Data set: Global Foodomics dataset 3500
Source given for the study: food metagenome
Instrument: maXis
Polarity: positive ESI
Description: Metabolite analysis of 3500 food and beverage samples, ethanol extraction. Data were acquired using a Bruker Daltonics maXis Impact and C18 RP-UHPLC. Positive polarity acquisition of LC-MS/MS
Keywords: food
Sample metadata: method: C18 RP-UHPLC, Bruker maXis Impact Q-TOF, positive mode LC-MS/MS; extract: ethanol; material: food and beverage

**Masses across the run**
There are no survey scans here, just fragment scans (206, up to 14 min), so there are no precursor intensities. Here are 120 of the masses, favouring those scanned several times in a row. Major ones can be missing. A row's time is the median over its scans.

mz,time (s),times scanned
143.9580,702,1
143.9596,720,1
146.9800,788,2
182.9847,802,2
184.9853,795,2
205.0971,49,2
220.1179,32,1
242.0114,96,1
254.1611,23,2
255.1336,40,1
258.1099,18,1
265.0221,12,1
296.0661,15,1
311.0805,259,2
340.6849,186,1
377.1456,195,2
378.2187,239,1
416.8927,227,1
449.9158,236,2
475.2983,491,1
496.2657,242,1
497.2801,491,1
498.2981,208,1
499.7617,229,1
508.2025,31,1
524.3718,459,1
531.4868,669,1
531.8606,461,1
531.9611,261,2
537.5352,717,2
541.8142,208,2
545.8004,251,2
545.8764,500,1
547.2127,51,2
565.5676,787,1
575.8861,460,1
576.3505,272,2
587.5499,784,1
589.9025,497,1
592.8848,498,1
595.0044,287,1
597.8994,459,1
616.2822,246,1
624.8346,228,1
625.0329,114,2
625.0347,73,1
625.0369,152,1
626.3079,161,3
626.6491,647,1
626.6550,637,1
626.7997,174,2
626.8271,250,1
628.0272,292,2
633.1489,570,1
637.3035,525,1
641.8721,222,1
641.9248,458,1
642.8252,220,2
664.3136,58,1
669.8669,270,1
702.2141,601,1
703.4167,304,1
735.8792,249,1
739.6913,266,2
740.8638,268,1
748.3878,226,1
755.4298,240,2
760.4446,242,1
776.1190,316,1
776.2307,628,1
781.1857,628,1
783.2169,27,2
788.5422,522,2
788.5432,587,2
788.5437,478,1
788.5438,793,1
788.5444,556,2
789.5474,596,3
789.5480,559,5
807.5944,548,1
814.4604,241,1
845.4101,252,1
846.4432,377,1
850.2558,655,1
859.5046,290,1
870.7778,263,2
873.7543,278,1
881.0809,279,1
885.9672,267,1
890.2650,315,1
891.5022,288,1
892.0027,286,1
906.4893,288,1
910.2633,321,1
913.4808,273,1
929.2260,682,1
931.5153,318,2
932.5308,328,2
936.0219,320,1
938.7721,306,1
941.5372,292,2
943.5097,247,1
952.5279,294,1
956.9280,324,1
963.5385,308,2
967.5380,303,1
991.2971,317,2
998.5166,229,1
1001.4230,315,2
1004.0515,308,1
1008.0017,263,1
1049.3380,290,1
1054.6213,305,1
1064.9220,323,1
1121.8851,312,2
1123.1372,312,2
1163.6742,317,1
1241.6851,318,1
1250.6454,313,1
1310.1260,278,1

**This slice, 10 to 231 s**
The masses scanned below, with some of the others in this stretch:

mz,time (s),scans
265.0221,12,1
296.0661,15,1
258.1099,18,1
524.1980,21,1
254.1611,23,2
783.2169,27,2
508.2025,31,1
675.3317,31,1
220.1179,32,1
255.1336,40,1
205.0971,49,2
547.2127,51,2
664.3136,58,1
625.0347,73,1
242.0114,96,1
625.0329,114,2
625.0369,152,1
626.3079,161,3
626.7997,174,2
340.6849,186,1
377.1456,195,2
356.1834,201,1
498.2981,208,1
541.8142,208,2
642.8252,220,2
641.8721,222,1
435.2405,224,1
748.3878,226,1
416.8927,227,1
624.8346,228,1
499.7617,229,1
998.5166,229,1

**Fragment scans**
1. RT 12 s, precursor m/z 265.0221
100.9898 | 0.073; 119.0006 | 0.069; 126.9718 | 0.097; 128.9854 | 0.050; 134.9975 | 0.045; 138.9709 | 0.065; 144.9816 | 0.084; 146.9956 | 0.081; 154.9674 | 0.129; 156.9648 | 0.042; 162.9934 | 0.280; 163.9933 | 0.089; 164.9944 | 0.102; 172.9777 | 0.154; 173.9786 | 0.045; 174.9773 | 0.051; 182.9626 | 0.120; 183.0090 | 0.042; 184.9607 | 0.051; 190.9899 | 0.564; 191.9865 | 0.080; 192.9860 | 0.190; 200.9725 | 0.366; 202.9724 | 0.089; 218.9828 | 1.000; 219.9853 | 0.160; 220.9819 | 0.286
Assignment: Likely inorganic or metal-containing ion. Confidence 0.80.

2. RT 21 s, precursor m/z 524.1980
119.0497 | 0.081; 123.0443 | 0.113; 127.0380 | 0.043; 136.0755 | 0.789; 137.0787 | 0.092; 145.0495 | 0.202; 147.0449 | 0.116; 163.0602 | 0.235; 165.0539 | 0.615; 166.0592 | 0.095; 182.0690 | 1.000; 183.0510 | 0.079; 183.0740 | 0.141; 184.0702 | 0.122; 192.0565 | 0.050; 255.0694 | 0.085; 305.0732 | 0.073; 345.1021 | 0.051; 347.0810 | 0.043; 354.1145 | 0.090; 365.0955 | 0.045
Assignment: Tentative composition C21H34NO14+. Another ion of the same compound would help confirm this. Confidence 0.61.
Annotated peaks: 119.0497 C8H7O+; 123.0443 C7H7O2+; 127.0380 C6H7O3+; 136.0755 C8H10NO+; 145.0495 C6H9O4+; 147.0449 C9H7O2+; 163.0602 C6H11O5+; 165.0539 C9H9O3+; 345.1021 C11H21O12+; 347.0810 C10H19O13+

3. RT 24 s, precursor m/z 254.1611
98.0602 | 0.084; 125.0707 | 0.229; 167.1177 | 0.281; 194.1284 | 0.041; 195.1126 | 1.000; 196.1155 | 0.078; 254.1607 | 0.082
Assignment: [M+H]+ of C11H19N5O2; a weak lead is Verpacamide A, NC(N)=NCCCC1NC(=O)C2CCCN2C1=O or something close to it. Confidence 0.68. Class: Carboxylic acids and derivatives.
Annotated peaks: 98.0602 C5H8NO+; 125.0707 C6H9N2O+; 167.1177 C9H15N2O+ (loss of C2H5N3O); 194.1284 C10H16N3O+ (loss of CH4N2O); 195.1126 C10H15N2O2+ (loss of CH5N3); 254.1607 C11H20N5O2+ precursor

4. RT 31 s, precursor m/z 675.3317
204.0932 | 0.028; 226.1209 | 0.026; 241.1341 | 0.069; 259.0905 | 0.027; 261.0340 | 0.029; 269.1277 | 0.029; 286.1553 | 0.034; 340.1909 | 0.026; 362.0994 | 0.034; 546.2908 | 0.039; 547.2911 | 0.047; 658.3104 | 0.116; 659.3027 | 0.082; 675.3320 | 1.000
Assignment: Ion C27H47N8O12+, likely [M+H]+ of C27H46N8O12; structure open. A better scan would help confirm this. Confidence 0.82.
Structure candidates for C27H46N8O12 [M+H]+, most likely first: CC(C)CC(NC(=O)C(CCC(=O)O)NC(=O)C(N)CCCN=C(N)N)C(=O)NC(CCC(=O)O)C(=O)NC(CCC(=O)O)C(=O)O, p=13%; CCC(C)C(NC(=O)C(CCC(=O)O)NC(=O)C(N)CCCNC(=N)N)C(=O)NC(CCC(=O)O)C(=O)NC(CCC(=O)O)C(=O)O (in silico), p=4%; not listed, p=83%
Annotated peaks: 204.0932 C16H12+•; 226.1209 C13H14N4+•; 241.1341 C15H17N2O+; 259.0905 C8H13N5O5+•; 269.1277 C16H17N2O2+; 286.1553 C16H20N3O2+; 340.1909 C21H26NO3+; 362.0994 C17H12N7O3+; 547.2911 C19H43N6O12+; 675.3320 C27H47N8O12+ precursor

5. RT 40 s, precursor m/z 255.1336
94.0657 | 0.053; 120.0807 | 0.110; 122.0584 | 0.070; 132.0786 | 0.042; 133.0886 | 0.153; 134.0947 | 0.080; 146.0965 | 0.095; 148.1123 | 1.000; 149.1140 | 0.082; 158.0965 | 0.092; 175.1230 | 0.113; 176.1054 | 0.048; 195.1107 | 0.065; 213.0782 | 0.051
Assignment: Ion C12H19N2O4+, likely [M+H]+ of C12H18N2O4; structure open. Confidence 0.89.
Annotated peaks: 94.0657 C6H8N+; 120.0807 C8H10N+; 133.0886 C9H11N+•; 146.0965 C10H12N+; 148.1123 C10H14N+; 158.0965 C11H12N+; 175.1230 C11H15N2+ (loss of CH4O4)

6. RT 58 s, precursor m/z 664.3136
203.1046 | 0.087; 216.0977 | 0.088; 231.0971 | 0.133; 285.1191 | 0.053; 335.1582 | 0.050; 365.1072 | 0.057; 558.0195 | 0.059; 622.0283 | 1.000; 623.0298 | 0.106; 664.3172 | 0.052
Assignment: Tentative composition C26H46N7O13+. A better scan would help confirm this. Much of the strong signal is not assigned to this ion.

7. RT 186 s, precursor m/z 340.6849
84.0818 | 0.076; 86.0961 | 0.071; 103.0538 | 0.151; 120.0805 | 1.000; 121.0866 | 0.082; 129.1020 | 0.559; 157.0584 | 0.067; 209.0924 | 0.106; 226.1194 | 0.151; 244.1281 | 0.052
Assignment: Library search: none. No formula scored well. Small ions: 129.1020 C6H13N2O+, 120.0805 C8H10N+, 103.0538 C8H7+, 86.0961 C5H12N+. Often a marker: 120.0805 (phenylalanine immonium); isomers are possible.

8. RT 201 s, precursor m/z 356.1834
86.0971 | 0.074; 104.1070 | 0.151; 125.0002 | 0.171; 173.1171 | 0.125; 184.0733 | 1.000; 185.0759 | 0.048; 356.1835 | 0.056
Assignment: Likely the lipid LPC 6:0 (C14H30NO7P, [M+H]+). Confidence 0.75.
Annotated peaks: 86.0971 C5H12N+; 104.1070 C5H14NO+; 125.0002 C2H6O4P+; 173.1171 C9H17O3+; 184.0733 C5H15NO4P+; 356.1835 C14H31NO7P+ precursor

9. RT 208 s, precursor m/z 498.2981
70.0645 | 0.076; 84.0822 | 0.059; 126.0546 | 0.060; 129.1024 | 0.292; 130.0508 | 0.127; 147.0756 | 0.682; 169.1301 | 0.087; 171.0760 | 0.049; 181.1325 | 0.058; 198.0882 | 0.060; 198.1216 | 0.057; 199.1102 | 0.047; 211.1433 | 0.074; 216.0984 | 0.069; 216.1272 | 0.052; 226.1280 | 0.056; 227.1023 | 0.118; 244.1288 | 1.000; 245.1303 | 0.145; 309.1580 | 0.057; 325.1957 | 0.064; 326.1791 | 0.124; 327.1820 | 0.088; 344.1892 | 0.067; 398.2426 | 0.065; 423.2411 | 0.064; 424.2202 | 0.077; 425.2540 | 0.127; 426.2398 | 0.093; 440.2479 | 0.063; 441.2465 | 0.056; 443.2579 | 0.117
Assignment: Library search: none. No formula scored well. Small ions: 129.1024 C6H13N2O+, 126.0546 C6H8NO2+.

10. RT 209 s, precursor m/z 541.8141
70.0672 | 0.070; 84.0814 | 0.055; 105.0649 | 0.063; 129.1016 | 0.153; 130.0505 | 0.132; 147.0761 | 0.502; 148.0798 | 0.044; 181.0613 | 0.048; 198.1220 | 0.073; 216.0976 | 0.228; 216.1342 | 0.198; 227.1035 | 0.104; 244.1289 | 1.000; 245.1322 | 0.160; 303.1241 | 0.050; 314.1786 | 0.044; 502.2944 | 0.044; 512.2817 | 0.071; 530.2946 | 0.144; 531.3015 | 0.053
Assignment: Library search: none. No formula scored well. Small ions: 147.0761 C5H11N2O3+, 129.1016 C6H13N2O+.

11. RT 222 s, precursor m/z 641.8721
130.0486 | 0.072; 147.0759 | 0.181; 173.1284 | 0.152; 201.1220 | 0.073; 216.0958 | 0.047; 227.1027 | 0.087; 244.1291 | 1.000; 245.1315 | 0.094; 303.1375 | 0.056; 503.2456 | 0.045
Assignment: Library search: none. No formula scored well. Small ions: 173.1284 C8H17N2O2+, 147.0759 C5H11N2O3+.

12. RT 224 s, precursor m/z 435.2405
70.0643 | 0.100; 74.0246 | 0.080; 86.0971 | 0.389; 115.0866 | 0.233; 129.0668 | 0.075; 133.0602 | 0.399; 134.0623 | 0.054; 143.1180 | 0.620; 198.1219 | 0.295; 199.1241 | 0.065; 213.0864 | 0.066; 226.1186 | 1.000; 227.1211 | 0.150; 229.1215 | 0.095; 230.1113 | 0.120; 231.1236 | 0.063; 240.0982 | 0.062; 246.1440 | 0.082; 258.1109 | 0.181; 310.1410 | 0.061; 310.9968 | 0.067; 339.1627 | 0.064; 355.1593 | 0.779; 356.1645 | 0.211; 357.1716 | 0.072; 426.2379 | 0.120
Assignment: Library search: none. No formula scored well. Small ions: 143.1180 C7H15N2O+, 115.0866 C5H11N2O+.

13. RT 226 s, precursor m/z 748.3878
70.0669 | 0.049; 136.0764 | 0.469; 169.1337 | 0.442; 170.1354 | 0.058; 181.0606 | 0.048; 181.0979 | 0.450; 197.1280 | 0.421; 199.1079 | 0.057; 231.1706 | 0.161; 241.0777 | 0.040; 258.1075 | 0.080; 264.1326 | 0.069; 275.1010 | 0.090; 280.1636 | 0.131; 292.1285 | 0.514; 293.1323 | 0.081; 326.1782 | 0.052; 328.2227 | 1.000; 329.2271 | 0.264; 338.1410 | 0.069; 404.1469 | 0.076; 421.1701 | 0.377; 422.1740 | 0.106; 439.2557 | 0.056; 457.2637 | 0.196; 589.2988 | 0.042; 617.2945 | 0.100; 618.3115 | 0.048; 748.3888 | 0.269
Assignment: [M+H]+ of C35H53N7O11; a weak lead is CC(C)CC(NC(=O)C(NC(=O)C1CCCN1C(=O)C(CCC(=O)O)NC(=O)C(CCC(N)=O)NC(=O)C(N)Cc1ccc(O)cc1)C(C)C)C(=O)O or something close to it. Confidence 0.52. Class: Carboxylic acids and derivatives.
Structure candidates for C35H53N7O11 [M+H]+, most likely first: CC(C)CC(NC(=O)C(NC(=O)C1CCCN1C(=O)C(CCC(=O)O)NC(=O)C(CCC(N)=O)NC(=O)C(N)Cc1ccc(O)cc1)C(C)C)C(=O)O, p=37%; not listed, p=63%
Annotated peaks: 136.0764 C8H10NO+; 169.1337 C9H17N2O+; 181.0606 C8H9N2O3+; 197.1280 C10H17N2O2+; 199.1079 C9H15N2O3+; 231.1706 C11H23N2O3+; 241.0777 C5H13N4O7+; 258.1075 C10H16N3O5+; 280.1636 C12H20N6O2+•; 292.1285 C14H18N3O4+; 326.1782 C9H24N7O6+; 328.2227 C16H30N3O4+; 338.1410 C9H20N7O7+; 404.1469 C20H18N7O3+; 618.3115 C30H44N5O9+; 748.3888 C35H54N7O11+ precursor

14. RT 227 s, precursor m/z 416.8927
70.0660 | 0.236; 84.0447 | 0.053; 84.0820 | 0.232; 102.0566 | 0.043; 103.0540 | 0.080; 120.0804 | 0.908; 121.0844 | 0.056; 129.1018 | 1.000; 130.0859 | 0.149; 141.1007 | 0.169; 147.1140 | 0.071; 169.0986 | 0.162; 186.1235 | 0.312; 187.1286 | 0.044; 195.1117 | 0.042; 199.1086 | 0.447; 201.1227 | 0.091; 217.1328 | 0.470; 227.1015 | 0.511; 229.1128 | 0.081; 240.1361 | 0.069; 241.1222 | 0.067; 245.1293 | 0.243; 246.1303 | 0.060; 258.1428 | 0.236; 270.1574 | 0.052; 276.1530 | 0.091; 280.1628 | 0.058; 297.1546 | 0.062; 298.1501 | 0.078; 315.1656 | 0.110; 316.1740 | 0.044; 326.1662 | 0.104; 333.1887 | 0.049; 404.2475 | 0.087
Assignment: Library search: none. No formula scored well. Small ions: 130.0859 C6H12NO2+, 129.1018 C6H13N2O+, 120.0804 C8H10N+, 103.0540 C8H7+, 84.0447 C4H6NO+. Often a marker: 120.0804 (phenylalanine immonium); isomers are possible.

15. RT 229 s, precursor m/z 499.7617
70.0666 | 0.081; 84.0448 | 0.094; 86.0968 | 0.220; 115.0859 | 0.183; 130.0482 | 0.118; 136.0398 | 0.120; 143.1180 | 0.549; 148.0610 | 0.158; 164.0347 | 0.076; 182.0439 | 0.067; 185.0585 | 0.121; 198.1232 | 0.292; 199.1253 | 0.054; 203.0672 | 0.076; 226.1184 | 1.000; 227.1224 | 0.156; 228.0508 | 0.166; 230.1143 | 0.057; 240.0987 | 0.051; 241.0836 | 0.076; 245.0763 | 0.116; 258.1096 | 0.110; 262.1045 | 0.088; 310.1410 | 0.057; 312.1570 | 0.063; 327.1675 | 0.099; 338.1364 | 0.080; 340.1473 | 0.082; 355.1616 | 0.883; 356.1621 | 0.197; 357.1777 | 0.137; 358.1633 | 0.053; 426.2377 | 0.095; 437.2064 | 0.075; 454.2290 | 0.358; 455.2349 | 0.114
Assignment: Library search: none. No formula scored well. Small ions: 143.1180 C7H15N2O+, 86.0968 C5H12N+, 84.0448 C4H6NO+. Often a marker: 86.0968 (leucine or isoleucine immonium); isomers are possible.

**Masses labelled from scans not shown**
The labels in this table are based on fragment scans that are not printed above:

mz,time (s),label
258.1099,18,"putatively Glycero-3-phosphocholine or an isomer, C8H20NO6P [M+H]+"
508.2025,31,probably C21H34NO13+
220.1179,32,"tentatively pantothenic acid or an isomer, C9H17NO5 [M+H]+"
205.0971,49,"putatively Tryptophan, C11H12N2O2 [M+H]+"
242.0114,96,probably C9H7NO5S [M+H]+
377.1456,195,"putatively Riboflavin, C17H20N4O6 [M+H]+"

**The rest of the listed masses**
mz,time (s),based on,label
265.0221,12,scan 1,probably an inorganic or metal-containing ion
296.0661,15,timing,probably [M+K]+ of the molecule that gives 258.1099 (putatively Glycero-3-phosphocholine or an isomer)
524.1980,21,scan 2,tentatively C21H34NO14+
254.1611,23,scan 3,"tentatively Verpacamide A or an isomer, C11H19N5O2 [M+H]+"
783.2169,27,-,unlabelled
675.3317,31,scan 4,probably C27H46N8O12 [M+H]+
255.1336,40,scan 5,probably C12H18N2O4 [M+H]+
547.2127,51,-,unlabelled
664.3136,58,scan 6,tentatively C26H46N7O13+ (the spectrum may be mixed)
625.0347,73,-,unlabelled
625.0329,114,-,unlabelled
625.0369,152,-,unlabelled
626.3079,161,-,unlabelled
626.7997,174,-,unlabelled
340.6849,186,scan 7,unlabelled
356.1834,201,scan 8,"likely LPC 6:0, C14H30NO7P [M+H]+"
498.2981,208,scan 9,unlabelled
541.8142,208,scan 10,unlabelled
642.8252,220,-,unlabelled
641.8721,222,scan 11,unlabelled
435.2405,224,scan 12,unlabelled
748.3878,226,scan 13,"tentatively CC(C)CC(NC(=O)C(NC(=O)C1CCCN1C(=O)C(CCC(=O)O)NC(=O)C(CCC(N)=O)NC(=O)C(N)Cc1ccc(O)cc1)C(C)C)C(=O)O or an isomer, C35H53N7O11 [M+H]+"
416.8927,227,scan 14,unlabelled
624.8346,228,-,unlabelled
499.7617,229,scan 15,unlabelled
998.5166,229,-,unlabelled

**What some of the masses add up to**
- At 18 s, 2 masses probably come from one molecule, putatively Glycero-3-phosphocholine or an isomer (C8H20NO6P): 258.1099 [M+H]+ and 296.0661 [M+K]+.